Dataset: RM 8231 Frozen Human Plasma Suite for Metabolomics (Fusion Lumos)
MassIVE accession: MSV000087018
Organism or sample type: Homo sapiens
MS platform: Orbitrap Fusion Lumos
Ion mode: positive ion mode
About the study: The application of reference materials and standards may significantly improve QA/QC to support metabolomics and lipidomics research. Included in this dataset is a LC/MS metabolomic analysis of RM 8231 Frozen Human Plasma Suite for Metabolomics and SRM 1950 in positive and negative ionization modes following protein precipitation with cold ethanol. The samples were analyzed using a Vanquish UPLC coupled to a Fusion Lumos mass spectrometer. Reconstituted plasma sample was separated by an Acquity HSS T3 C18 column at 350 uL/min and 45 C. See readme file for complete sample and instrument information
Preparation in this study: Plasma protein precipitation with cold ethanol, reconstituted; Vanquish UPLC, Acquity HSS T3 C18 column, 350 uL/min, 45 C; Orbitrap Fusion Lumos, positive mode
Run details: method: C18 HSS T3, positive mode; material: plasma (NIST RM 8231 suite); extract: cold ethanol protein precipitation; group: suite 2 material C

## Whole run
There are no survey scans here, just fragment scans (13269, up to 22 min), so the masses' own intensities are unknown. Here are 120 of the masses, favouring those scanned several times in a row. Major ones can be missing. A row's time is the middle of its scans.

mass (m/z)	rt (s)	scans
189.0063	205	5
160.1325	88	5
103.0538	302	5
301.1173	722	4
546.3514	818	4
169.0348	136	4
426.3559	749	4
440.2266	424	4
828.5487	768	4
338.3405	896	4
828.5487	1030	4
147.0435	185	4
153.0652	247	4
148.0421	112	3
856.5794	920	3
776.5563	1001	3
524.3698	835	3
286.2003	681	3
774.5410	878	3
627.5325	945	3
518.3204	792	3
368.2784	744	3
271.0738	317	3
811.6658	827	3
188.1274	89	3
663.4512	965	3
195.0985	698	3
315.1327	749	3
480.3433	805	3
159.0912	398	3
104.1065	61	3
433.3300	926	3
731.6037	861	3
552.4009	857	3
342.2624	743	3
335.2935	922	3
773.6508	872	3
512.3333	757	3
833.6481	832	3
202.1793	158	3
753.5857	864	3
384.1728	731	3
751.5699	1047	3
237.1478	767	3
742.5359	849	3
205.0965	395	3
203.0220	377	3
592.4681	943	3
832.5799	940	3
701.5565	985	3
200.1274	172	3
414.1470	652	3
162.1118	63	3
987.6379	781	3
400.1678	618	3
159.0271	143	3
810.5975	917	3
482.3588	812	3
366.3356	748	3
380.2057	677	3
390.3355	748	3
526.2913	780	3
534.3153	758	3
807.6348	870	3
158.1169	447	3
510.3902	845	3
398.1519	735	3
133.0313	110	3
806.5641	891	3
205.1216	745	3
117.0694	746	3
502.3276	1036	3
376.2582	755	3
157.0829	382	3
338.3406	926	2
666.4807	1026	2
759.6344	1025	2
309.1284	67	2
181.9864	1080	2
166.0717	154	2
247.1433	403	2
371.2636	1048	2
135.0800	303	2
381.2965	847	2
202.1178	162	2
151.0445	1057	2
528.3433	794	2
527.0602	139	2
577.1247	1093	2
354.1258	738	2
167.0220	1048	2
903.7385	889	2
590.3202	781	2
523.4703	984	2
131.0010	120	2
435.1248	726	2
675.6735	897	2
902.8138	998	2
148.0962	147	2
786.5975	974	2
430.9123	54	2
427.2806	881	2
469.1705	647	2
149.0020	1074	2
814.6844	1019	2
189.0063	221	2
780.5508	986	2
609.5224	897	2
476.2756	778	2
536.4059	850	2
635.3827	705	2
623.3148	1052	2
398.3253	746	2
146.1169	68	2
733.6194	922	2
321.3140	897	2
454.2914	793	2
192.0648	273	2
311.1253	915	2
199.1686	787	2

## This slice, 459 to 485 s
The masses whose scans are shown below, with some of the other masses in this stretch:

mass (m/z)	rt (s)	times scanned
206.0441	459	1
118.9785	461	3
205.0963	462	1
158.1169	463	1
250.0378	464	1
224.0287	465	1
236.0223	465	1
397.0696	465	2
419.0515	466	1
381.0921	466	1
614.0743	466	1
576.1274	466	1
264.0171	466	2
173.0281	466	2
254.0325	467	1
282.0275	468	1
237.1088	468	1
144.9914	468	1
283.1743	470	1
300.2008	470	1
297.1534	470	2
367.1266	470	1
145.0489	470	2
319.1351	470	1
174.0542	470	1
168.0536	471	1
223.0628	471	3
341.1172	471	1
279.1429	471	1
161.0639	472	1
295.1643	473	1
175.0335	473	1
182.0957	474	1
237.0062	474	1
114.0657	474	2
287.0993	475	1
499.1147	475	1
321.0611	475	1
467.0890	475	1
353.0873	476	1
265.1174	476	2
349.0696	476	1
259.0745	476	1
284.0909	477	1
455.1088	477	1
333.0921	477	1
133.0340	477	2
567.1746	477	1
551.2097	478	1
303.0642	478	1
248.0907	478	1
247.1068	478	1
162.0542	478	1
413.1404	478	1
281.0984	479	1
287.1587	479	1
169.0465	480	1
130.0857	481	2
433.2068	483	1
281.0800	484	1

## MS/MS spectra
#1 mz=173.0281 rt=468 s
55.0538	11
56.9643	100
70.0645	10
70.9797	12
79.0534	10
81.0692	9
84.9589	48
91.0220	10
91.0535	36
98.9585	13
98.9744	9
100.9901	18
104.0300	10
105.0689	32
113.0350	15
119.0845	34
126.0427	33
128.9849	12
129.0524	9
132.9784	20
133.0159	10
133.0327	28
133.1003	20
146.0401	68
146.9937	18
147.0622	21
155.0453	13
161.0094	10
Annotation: Likely inorganic or metal-containing ion. This scan alone may not settle the call.

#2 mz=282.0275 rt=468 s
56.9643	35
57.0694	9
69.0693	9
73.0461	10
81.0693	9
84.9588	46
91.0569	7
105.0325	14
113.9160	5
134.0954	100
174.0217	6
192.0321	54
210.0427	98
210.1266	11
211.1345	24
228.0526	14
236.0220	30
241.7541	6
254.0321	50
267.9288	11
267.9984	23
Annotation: Probably not a sample metabolite as such: calcium adduct ion, CaC10H12NO6+.

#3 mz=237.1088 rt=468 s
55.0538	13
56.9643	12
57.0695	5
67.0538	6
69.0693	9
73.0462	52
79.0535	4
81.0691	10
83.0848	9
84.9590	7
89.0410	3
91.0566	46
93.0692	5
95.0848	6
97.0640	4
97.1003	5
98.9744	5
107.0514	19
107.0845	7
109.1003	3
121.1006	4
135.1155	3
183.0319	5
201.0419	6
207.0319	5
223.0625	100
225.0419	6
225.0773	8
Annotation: Likely siloxane background ion.

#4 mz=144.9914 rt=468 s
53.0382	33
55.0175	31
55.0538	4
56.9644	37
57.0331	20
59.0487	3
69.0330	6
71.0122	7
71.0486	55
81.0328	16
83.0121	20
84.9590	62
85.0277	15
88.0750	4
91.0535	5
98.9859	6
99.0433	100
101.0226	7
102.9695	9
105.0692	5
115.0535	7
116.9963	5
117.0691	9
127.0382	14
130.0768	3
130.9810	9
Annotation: Low-mass fragments fit 83.0121 C4H3O2+, 71.0122 C3H3O2+.

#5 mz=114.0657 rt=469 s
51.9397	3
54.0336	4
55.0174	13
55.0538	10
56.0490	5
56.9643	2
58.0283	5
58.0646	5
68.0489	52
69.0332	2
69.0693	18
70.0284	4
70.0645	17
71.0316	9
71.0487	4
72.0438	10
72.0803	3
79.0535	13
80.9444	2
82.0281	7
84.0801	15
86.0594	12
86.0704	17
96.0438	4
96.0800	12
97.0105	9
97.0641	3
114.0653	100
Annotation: Likely formula C4H7N3O ([M+H]+, ion C4H8N3O+).

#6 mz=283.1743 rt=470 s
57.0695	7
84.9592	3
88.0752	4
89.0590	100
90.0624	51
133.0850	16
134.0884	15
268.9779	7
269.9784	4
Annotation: Tentatively Hexaethylene glycol, OCCOCCOCCOCCOCCOCCO (C12H26O7, [M+H]+). Likely class: Organooxygen compounds. This scan alone may not settle the call.
Fragment ions: 57.0695 C4H9+; 89.0590 C4H9O2+; 133.0850 C6H13O3+
Possible structures for C12H26O7 [M+H]+ (probability): Hexaethylene glycol, OCCOCCOCCOCCOCCOCCO 0.55; other 0.45

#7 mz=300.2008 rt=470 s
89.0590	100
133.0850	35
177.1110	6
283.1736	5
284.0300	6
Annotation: Comes out with scan 6, and the two masses fit one molecule, C12H26O7, as [M+H]+ there and [M+NH4]+ here. [M+NH4]+ of C12H26O7: Hexaethylene glycol, OCCOCCOCCOCCOCCOCCO. Likely class: Organooxygen compounds.
Fragment ions: 89.0590 C4H9O2+; 133.0850 C6H13O3+; 283.1736 C12H27O7+ (loss of NH3)
Possible structures for C12H26O7 [M+NH4]+ (probability): Hexaethylene glycol, OCCOCCOCCOCCOCCOCCO 0.93; other 0.07

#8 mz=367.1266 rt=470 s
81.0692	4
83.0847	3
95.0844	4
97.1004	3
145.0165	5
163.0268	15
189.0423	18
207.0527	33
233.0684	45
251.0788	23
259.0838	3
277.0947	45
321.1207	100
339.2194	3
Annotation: Mass differences fit CH2O2 to 321.1207. Ranked ion formulas (unconfirmed): C12H23N4O7S+, score 0.40.

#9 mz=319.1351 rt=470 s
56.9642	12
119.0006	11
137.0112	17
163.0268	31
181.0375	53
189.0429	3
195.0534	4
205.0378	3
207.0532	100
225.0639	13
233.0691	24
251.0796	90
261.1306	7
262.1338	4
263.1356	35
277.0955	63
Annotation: Ion formula C12H24NaO8+; adduct and structure open. This ion alone may not settle the call. Some main peaks are unassigned, so the spectrum may be mixed.

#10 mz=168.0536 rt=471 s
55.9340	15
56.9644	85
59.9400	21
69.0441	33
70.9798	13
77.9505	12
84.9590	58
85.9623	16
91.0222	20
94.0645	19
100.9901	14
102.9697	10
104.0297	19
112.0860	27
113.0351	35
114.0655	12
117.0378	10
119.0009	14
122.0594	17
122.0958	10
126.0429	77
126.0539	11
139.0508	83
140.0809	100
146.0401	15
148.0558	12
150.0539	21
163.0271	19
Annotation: Mass differences fit C2H2O to 126.0429. Low-mass fragments fit 126.0539 C6H8NO2+, 122.0594 C7H8NO+, 94.0645 C6H8N+.

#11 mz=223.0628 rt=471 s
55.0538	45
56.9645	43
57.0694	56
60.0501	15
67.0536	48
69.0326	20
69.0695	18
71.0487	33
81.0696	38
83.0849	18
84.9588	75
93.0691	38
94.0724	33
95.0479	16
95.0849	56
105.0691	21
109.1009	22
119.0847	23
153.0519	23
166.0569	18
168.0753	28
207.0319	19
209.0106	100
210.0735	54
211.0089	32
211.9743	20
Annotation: Low-mass fragments fit 119.0847 C9H11+, 105.0691 C8H9+, 95.0849 C7H11+, 93.0691 C7H9+, 83.0849 C6H11+, 81.0696 C6H9+, 71.0487 C4H7O+, 69.0695 C5H9+, 69.0326 C4H5O+, 67.0536 C5H7+, 57.0694 C4H9+, 55.0538 C4H7+.

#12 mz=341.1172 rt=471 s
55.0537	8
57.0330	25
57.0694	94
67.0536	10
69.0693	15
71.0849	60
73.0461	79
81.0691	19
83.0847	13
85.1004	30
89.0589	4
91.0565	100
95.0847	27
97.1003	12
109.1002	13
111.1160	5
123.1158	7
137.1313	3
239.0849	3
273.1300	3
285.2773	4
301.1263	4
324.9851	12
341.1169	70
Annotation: Low-mass fragments fit 123.1158 C9H15+, 109.1002 C8H13+, 97.1003 C7H13+, 95.0847 C7H11+, 85.1004 C6H13+, 83.0847 C6H11+, 81.0691 C6H9+, 71.0849 C5H11+, 69.0693 C5H9+, 67.0536 C5H7+, 57.0694 C4H9+, 57.0330 C3H5O+, 55.0537 C4H7+.

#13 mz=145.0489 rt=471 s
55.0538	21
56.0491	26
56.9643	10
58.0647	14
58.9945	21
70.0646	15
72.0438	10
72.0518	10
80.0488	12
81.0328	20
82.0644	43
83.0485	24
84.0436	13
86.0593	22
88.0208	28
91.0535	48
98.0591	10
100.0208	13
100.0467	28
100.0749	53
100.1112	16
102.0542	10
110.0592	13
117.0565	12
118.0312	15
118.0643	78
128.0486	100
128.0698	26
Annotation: Mass differences fit CH2O2 + H2O to 81.0328. Low-mass fragments fit 110.0592 C6H8NO+, 91.0535 C7H7+, 84.0436 C4H6NO+, 83.0485 C5H7O+, 82.0644 C5H8N+, 81.0328 C5H5O+, 80.0488 C5H6N+, 72.0438 C3H6NO+, 55.0538 C4H7+. Commonly read as 91.0535 (benzyl or tropylium), though other structures fit.

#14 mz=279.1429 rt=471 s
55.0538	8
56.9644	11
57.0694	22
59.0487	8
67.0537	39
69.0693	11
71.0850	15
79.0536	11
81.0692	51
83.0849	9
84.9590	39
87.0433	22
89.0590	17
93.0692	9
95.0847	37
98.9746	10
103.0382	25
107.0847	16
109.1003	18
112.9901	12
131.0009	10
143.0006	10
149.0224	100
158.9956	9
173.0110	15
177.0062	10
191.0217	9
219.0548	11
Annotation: Ion formula C12H23O7+; adduct and structure open. This ion alone may not settle the call.
Fragment ions: 55.0538 C4H7+; 57.0694 C4H9+; 59.0487 C3H7O+; 67.0537 C5H7+; 69.0693 C5H9+; 71.0850 C5H11+; 79.0536 C6H7+; 81.0692 C6H9+; 83.0849 C6H11+; 87.0433 C4H7O2+; 89.0590 C4H9O2+; 93.0692 C7H9+; 95.0847 C7H11+; 103.0382 C4H7O3+; 107.0847 C8H11+; 109.1003 C8H13+; 149.0224 C8H5O3+

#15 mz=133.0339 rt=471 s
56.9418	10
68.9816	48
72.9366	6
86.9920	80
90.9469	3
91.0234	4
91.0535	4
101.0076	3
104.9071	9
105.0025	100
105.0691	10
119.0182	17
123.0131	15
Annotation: Probably not a sample metabolite as such: magnesium adduct ion, MgC3H9O4+.

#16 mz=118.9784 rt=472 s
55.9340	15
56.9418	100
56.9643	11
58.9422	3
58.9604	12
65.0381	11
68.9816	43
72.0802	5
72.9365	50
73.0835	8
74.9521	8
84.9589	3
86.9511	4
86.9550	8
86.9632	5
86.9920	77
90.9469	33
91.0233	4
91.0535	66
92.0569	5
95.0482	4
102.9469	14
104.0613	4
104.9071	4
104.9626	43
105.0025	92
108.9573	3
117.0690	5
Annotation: Probably not a sample metabolite as such: iron adduct ion, FeC2H7O2+.

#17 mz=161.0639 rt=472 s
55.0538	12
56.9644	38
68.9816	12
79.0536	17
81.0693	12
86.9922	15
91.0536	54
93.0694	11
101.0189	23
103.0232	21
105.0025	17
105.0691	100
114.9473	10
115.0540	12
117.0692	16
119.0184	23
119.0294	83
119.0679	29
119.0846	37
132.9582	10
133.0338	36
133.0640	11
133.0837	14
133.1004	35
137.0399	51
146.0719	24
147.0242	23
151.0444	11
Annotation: Low-mass fragments fit 81.0693 C6H9+, 55.0538 C4H7+.

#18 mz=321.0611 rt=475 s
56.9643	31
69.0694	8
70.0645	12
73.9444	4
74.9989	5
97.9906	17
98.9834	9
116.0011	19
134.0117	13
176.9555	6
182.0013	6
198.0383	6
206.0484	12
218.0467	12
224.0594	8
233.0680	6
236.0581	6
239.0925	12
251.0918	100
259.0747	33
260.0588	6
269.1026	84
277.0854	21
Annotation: Low-mass fragments fit 70.0645 C4H8N+, 69.0694 C5H9+.

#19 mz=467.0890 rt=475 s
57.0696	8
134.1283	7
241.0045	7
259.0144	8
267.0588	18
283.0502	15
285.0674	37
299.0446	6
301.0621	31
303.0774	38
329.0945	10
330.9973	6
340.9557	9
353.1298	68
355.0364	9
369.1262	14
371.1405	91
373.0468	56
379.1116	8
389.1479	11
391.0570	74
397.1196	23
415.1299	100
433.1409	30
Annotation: Low-mass fragments fit 134.1283 C5H16N3O+, 57.0696 C4H9+.

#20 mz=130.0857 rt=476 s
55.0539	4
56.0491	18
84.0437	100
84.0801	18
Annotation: Likely formula C6H11NO2 ([M+H]+, ion C6H12NO2+).
Fragment ions: 55.0539 C4H7+ (loss of C2H5NO2); 56.0491 C3H6N+ (loss of C3H6O2); 84.0437 C4H6NO+ (loss of C2H6O); 84.0801 C5H10N+ (loss of CH2O2)
Possible structures for C6H11NO2 [M+H]+ (probability): Pipecolic acid, O=C(O)C1CCCCN1 0.11; other 0.89

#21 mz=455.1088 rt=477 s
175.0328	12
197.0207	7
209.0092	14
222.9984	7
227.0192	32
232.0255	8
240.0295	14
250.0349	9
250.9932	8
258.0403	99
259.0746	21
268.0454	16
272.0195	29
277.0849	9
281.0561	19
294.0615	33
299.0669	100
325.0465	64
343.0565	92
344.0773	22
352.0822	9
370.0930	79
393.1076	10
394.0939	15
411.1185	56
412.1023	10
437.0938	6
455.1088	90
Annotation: Mass differences fit HNCO to 412.1023, CO2 to 411.1185.

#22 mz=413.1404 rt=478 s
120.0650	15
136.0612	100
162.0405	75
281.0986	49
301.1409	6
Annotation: N6-Threonylcarbamoyladenosine, C15H20N6O8, [M+H]+, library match (level 2). SMILES c1nc2c(NC(=O)NC(C(=O)O)C(C)O)ncnc2n1C1OC(CO)C(O)C1O Regioisomers cannot be ruled out by MS2. Compound class: Nucleosides, nucleotides, and analogues > Purine nucleosides.
Fragment ions: 120.0650 C4H10NO3+; 136.0612 C5H6N5+ protonated adenine; 162.0405 C6H4N5O+; 281.0986 C12H15N3O5+•

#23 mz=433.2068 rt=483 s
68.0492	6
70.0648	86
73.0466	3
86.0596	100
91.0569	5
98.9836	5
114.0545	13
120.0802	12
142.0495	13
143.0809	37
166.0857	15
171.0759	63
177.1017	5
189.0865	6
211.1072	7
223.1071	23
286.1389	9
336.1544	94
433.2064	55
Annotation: Likely formula C21H28N4O6 ([M+H]+, ion C21H29N4O6+).
Fragment ions: 68.0492 C4H6N+; 70.0648 C4H8N+; 86.0596 C4H8NO+; 114.0545 C5H8NO2+; 120.0802 C8H10N+; 142.0495 C6H8NO3+; 143.0809 C6H11N2O2+; 166.0857 C9H12NO2+; 171.0759 C7H11N2O3+; 177.1017 C10H13N2O+; 189.0865 C7H13N2O4+; 211.1072 C10H15N2O3+; 223.1071 C11H15N2O3+; 336.1544 C18H24O6+•; 433.2064 C21H29N4O6+ (precursor)
Possible structures for C21H28N4O6 [M+H]+ (probability): O=C(CNC(=O)C1CC(O)CN1C(=O)C1CCCN1)NC(Cc1ccccc1)C(=O)O (in silico) 0.21; other 0.79

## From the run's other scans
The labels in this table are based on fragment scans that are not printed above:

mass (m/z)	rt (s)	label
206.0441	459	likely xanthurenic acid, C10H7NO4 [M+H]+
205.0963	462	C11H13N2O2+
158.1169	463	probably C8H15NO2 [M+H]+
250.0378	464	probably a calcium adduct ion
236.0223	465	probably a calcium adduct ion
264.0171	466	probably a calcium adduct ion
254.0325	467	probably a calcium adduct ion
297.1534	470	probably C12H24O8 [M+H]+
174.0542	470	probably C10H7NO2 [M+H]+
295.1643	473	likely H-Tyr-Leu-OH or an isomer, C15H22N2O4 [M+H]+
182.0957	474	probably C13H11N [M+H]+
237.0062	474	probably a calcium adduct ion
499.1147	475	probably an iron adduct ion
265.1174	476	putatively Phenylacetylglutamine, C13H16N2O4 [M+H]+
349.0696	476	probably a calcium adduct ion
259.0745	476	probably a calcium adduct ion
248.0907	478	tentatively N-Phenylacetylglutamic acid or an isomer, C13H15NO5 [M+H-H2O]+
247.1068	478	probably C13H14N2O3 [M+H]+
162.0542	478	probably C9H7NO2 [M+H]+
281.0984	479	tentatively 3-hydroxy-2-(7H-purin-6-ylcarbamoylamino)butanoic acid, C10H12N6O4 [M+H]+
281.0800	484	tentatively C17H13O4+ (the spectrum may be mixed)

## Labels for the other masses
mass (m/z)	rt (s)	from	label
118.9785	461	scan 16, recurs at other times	probably an iron adduct ion (perhaps background, or a peak's tail)
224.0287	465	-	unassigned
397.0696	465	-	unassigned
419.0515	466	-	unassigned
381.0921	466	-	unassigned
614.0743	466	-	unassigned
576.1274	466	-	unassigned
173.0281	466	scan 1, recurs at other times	probably an inorganic or metal-containing ion (perhaps background, or a peak's tail)
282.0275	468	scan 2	probably a calcium adduct ion
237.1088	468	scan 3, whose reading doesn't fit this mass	unassigned
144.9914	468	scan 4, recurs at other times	unassigned (perhaps background, or a peak's tail)
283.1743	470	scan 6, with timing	probably [M+H]+ of the molecule that gives 300.2008 (Hexaethylene glycol), usually a lab contaminant
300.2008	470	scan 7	Hexaethylene glycol, C12H26O7 [M+NH4]+, usually a lab contaminant
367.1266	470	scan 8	unassigned
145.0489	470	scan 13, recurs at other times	unassigned (perhaps background, or a peak's tail)
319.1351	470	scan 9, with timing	probably [M+Na]+ of the molecule that gives 297.1534 (C12H24O8)
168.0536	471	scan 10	unassigned
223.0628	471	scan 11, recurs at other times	unassigned (perhaps background, or a peak's tail)
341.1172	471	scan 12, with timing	probably [M+2Na-H]+ of the molecule that gives 297.1534 (C12H24O8)
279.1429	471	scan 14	probably C12H23O7+
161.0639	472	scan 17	unassigned
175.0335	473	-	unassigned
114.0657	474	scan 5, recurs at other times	probably C4H7N3O [M+H]+ (perhaps background, or a peak's tail)
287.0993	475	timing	probably [M+Na]+ of the molecule that gives 265.1174 (putatively Phenylacetylglutamine)
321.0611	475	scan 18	unassigned
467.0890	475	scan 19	unassigned
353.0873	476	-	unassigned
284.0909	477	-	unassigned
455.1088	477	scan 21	unassigned
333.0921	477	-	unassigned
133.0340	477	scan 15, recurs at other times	probably a magnesium adduct ion (perhaps background, or a peak's tail)
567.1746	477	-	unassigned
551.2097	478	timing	probably [2M+Na]+ of the molecule that gives 265.1174 (putatively Phenylacetylglutamine)
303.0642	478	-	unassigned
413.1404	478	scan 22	putatively N6-Threonylcarbamoyladenosine, C15H20N6O8 [M+H]+
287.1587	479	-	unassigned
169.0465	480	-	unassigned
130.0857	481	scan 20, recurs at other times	probably C6H11NO2 [M+H]+ (perhaps background, or a peak's tail)
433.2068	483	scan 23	probably C21H28N4O6 [M+H]+

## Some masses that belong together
- At 470 s, 2 masses probably come from one molecule, Hexaethylene glycol (C12H26O7), usually a lab contaminant: 300.2008 [M+NH4]+ and 283.1743 [M+H]+.
- At 470 s, 3 masses probably come from one molecule, C12H24O8: 297.1534 [M+H]+, 319.1351 [M+Na]+ and 341.1172 [M+2Na-H]+.
- At 476 s, 3 masses probably come from one molecule, putatively Phenylacetylglutamine (C13H16N2O4): 265.1174 [M+H]+, 287.0993 [M+Na]+ and 551.2097 [2M+Na]+.